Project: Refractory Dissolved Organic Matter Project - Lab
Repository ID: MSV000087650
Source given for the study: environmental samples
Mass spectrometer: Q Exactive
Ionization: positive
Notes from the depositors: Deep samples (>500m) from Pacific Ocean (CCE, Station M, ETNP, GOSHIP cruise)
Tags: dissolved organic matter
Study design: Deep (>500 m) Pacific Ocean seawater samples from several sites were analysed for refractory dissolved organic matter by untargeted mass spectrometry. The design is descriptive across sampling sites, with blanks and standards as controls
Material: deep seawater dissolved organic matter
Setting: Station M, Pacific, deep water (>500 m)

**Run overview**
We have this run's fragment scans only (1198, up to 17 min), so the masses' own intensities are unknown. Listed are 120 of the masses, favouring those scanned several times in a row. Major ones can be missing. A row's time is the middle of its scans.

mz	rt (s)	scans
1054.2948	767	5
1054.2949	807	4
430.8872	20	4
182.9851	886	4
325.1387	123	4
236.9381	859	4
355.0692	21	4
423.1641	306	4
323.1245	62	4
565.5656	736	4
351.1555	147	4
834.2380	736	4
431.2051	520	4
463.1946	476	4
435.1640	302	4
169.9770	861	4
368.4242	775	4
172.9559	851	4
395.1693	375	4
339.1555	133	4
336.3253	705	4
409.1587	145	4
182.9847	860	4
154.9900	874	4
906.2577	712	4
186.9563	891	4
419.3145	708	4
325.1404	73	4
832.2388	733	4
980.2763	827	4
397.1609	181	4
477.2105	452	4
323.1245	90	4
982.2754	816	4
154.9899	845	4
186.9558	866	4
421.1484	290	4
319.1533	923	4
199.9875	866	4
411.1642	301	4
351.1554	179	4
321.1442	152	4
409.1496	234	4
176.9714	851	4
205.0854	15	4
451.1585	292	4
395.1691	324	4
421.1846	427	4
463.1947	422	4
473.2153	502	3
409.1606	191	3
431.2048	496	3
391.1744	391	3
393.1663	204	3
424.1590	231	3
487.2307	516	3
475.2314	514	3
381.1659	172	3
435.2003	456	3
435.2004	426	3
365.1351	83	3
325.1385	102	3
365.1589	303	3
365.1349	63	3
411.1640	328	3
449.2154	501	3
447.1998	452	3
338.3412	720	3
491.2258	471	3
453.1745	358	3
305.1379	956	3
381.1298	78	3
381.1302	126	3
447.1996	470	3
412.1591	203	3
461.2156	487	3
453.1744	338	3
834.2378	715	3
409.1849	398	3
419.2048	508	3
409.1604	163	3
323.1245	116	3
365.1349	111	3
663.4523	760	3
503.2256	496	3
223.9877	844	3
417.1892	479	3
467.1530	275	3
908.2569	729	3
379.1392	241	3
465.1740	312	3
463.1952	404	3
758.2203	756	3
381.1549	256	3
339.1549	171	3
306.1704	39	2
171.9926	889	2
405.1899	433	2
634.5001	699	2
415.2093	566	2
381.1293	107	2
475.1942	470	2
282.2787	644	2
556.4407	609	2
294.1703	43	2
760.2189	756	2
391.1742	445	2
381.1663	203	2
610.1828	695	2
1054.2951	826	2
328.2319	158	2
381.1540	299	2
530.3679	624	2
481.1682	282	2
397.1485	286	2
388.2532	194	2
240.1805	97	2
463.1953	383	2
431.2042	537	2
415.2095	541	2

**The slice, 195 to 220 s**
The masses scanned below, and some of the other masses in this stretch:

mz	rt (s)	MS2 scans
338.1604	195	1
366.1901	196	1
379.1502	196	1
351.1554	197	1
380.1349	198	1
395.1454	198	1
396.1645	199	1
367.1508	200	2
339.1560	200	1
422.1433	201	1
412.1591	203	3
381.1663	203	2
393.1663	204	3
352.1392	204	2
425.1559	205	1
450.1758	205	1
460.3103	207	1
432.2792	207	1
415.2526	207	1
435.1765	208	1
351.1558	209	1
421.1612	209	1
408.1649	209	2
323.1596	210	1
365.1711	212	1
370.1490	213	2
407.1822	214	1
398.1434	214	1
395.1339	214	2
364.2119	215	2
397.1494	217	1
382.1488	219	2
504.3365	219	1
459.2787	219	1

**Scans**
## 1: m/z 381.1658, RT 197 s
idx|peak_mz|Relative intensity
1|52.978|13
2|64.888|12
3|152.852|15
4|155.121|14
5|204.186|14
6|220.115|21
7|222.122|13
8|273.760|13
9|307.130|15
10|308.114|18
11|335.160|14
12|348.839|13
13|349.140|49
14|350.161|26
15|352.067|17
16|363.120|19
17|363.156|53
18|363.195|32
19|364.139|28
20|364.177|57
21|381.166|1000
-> Ion formula probably C19H21N6O3+. A better scan would help confirm this.

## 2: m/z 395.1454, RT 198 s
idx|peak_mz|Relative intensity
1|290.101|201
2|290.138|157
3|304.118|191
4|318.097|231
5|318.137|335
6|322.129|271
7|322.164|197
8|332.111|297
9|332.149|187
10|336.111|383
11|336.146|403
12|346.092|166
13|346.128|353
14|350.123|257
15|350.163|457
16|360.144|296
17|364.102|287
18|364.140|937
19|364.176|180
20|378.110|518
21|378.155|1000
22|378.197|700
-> Probably not a sample metabolite as such: calcium adduct ion, CaC15H28N2O6Na+. Confidence 0.57.

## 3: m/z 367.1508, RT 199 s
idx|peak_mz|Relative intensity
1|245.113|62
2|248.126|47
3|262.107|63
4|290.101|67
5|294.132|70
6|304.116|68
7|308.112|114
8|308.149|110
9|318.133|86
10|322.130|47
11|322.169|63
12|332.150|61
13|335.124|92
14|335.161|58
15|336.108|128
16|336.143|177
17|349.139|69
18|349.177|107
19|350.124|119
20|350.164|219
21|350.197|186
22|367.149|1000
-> Mass differences fit NH3 to 350.124, H2O to 349.139, CH5N to 336.108, CH4O to 335.124.

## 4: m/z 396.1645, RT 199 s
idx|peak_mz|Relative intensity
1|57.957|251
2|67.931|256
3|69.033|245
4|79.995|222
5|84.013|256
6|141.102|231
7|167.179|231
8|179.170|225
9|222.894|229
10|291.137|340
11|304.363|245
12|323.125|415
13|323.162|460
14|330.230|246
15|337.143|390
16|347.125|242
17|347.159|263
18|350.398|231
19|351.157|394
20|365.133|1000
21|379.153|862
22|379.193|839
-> By mass alone: 141.102 C7H13N2O+, 69.033 C4H5O+.

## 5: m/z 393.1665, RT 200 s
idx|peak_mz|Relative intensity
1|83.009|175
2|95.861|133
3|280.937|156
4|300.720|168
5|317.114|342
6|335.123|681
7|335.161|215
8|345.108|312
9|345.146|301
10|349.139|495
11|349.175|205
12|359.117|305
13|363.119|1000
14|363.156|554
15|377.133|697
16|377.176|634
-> Ion formula probably C22H26NaO5+. A better scan would help confirm this. Confidence 0.72.
Assigned peaks: m/z 363.156 C21H24NaO4+ | m/z 363.119 C20H20NaO5+ | m/z 349.139 C20H22NaO4+ | m/z 345.146 C21H22NaO3+ | m/z 335.161 C20H24NaO3+ | m/z 335.123 C19H20NaO4+ | m/z 317.114 C19H18NaO3+ | m/z 83.009 C2H4NaO2+

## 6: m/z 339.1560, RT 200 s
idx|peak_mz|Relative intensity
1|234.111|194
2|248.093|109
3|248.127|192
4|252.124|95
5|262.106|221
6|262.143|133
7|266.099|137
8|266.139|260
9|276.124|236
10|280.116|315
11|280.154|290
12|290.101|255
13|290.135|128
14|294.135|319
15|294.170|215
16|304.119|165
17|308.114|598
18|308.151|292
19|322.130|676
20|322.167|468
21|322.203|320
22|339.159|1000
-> Reads as metal adduct ion. Confidence 0.58.

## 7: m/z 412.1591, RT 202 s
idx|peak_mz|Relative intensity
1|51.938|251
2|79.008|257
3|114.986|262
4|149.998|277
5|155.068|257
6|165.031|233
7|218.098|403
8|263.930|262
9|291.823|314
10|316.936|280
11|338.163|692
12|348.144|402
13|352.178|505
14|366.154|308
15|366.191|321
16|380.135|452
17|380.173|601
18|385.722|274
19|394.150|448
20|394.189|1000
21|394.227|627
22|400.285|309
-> Ion formula probably C19H26NO9+. A better scan would help confirm this.

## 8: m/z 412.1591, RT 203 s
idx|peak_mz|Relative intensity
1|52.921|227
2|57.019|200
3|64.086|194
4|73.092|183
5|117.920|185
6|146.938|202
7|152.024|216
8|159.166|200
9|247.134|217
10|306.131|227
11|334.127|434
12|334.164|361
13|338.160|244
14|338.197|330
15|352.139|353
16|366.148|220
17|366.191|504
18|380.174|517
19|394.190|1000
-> Ion formula probably C19H26NO9+. A better scan would help confirm this.

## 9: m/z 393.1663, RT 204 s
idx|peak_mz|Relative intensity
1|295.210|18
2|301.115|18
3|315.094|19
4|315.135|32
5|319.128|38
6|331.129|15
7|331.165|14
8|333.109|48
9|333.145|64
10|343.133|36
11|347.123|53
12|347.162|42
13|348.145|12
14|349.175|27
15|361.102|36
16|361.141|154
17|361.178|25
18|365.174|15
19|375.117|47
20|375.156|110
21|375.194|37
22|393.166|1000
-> Ion formula probably C22H26NaO5+. A better scan would help confirm this.

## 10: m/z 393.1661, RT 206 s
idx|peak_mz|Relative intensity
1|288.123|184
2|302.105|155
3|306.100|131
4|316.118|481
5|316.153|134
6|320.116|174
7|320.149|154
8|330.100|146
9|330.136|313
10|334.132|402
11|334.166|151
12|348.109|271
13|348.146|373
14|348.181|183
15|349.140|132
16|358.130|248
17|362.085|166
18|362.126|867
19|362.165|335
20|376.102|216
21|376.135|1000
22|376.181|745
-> Ion formula probably C22H26NaO5+. A better scan would help confirm this. Much of the strong signal is not assigned to this ion.

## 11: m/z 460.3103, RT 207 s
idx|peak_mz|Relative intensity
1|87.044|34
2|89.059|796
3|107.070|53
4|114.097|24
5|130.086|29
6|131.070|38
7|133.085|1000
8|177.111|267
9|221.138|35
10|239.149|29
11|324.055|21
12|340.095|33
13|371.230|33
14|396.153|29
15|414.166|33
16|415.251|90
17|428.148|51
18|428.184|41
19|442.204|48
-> Tentatively PEG-10EO, CCOCCOCCOCCOCCOCCOCCOCCOCCOCCO (C20H42O10, [M+NH4]+). Confidence 0.53. Class: Organooxygen compounds.
Structure candidates for C20H42O10 [M+NH4]+, most likely first: PEG-10EO, CCOCCOCCOCCOCCOCCOCCOCCOCCOCCO, p=0.53 | none of these, p=0.47
Assigned peaks: m/z 415.251 C18H39O10+ | m/z 177.111 C8H17O4+ | m/z 133.085 C6H13O3+ | m/z 107.070 C4H11O3+ | m/z 89.059 C4H9O2+

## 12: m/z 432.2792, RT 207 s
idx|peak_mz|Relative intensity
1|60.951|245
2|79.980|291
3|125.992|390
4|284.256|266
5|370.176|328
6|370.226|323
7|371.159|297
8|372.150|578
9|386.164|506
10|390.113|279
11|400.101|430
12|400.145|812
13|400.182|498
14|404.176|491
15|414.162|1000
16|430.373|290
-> Composition C18H42NO10+; not identified further. A better scan would help confirm this.

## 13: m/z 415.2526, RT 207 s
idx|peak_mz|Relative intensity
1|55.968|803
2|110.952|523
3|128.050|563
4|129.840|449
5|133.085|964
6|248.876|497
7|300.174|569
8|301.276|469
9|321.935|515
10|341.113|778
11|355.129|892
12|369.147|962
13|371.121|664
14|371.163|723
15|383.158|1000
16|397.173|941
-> Composition C18H39O10+; not identified further. A better scan would help confirm this.

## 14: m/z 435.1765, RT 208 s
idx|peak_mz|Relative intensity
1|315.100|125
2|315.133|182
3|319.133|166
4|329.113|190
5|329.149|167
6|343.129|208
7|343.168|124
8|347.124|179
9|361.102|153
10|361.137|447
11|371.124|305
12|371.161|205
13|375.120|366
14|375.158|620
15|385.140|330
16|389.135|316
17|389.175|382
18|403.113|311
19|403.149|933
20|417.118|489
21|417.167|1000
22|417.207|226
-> Mass differences fit CH4O to 403.149, C2H6O to 389.135, CH2O2 + H2O to 371.161.

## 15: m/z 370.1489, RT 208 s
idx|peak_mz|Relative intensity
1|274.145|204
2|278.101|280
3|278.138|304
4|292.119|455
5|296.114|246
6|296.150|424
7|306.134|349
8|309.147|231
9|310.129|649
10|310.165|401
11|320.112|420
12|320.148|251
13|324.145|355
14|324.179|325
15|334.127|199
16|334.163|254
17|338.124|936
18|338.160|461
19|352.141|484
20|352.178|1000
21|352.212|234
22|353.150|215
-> Ion formula probably C17H24NO8+. Another ion of the same compound would help confirm this.

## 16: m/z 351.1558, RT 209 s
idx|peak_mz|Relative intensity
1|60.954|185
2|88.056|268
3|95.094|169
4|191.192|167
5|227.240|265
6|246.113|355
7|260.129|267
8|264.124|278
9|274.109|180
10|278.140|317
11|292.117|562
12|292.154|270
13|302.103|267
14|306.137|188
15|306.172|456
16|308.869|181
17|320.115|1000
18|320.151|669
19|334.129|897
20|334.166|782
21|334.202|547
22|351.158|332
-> Mass differences fit NH3 to 334.129.

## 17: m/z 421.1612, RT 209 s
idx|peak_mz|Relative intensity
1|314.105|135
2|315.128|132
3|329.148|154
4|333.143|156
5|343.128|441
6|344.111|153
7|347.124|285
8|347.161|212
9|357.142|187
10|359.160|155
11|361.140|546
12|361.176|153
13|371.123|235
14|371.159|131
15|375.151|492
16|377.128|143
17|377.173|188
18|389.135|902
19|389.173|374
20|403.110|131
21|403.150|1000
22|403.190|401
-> C23H26NaO6+; most likely C23H26O6 as [M+Na]+. No structure assigned. A better scan would help confirm this. Confidence 0.74.
Assigned peaks: m/z 403.150 C23H24NaO5+ | m/z 389.135 C22H22NaO5+ | m/z 361.140 C21H22NaO4+ | m/z 359.160 C22H24NaO3+ | m/z 347.161 C21H24NaO3+ | m/z 347.124 C20H20NaO4+

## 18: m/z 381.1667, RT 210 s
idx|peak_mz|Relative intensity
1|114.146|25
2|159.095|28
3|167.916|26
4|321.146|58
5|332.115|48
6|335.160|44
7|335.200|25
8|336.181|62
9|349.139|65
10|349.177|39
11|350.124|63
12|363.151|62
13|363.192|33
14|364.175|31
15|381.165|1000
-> Ion formula probably C21H26NaO5+.

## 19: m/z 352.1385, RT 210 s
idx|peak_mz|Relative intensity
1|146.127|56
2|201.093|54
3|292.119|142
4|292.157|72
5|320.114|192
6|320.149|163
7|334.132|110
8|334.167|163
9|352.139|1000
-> Ion formula probably C17H22NO7+. Another ion of the same compound would help confirm this.

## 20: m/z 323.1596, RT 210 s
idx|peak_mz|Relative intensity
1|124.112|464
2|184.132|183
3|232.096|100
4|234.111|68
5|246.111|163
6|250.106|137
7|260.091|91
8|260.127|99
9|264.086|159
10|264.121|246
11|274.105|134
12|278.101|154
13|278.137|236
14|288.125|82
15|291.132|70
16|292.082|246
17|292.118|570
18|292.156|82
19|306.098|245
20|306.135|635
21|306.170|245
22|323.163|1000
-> Mass differences fit CH3NO to 278.137, C2H7N to 278.101, C3H9N to 264.086, C3H9NO2 to 232.096. By mass alone: 124.112 C8H14N+.

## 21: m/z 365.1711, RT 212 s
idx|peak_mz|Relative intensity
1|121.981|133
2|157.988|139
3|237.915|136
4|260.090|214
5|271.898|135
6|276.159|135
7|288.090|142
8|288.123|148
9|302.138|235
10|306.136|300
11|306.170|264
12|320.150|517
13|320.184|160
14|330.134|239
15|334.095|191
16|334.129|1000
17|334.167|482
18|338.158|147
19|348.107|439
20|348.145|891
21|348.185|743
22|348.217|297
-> Ion formula probably C18H25N2O6+. A better scan would help confirm this.

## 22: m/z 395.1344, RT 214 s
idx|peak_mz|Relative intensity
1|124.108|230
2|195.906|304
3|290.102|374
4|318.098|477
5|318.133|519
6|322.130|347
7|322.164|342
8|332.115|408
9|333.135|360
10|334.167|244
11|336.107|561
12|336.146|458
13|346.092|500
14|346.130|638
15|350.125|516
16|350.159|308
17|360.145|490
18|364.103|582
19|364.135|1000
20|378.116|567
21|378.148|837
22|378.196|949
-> Ion formula probably C19H23O9+. A better scan would help confirm this. Much of the strong signal is not assigned to this ion.

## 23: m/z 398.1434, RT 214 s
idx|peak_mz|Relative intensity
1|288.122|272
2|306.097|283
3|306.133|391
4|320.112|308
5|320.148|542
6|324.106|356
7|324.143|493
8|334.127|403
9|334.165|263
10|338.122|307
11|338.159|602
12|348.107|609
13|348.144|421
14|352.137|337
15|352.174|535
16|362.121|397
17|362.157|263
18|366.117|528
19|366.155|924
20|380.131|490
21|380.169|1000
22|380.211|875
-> Mass differences fit H2O to 380.131, CH4O to 366.117, CH2O2 + H2O to 334.127, C2H2O3 to 324.143.

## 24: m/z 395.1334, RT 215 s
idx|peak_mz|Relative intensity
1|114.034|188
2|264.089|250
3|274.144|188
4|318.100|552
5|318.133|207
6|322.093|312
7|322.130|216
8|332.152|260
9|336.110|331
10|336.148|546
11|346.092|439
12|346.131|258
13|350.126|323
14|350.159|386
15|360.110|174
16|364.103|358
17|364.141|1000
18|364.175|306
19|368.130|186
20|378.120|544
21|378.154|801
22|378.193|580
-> Ion formula probably C19H23O9+. A better scan would help confirm this. Much of the strong signal is not assigned to this ion.

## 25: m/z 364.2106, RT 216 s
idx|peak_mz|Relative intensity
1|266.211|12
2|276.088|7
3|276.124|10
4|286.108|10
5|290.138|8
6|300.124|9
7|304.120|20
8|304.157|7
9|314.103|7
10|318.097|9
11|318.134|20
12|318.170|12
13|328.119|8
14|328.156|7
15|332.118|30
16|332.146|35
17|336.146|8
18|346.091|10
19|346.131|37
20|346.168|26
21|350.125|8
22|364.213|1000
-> Ion formula probably C20H30NO5+. A better scan would help confirm this.

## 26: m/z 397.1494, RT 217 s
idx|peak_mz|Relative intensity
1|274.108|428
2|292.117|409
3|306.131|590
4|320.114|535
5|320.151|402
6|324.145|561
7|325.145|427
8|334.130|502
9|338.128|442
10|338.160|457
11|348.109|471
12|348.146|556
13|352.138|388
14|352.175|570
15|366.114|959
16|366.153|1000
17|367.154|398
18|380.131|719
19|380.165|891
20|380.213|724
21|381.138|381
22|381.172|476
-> Reads as metal adduct ion. A better scan would help confirm this. Confidence 0.69.

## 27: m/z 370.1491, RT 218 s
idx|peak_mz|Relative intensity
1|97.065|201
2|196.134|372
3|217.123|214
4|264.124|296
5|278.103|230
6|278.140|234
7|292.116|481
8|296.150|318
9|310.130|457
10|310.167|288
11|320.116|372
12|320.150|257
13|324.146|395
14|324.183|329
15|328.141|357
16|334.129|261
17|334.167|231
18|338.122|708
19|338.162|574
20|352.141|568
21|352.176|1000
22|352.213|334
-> Ion formula probably C17H24NO8+.

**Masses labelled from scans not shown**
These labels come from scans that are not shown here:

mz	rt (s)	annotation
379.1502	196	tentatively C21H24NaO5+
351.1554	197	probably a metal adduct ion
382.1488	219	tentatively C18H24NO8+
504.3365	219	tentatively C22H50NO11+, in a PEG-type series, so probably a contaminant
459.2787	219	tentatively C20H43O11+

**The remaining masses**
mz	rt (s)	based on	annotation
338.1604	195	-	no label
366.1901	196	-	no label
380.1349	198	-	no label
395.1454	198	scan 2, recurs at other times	probably a calcium adduct ion (perhaps background, or a peak's tail)
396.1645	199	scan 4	no label
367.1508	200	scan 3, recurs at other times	no label (perhaps background, or a peak's tail)
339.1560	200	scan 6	probably a metal adduct ion
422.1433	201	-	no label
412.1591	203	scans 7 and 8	tentatively C19H26NO9+
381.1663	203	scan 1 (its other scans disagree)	tentatively C19H21N6O3+
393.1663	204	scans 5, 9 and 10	tentatively C22H26NaO5+
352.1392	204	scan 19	tentatively C17H22NO7+
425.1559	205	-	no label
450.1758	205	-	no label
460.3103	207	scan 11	tentatively PEG-10EO, C20H42O10 [M+NH4]+, usually a lab contaminant
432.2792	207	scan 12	probably C18H42NO10+
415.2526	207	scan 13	probably C18H39O10+
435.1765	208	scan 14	no label
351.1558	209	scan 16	no label
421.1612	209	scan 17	probably C23H26O6 [M+Na]+
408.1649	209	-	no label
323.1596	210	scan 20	no label
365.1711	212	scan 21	tentatively C18H25N2O6+
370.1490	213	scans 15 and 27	tentatively C17H24NO8+
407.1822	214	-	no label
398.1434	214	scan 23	no label
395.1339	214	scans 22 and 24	tentatively C19H23O9+ (the spectrum may be mixed)
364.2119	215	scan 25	tentatively C20H30NO5+
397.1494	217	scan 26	probably a metal adduct ion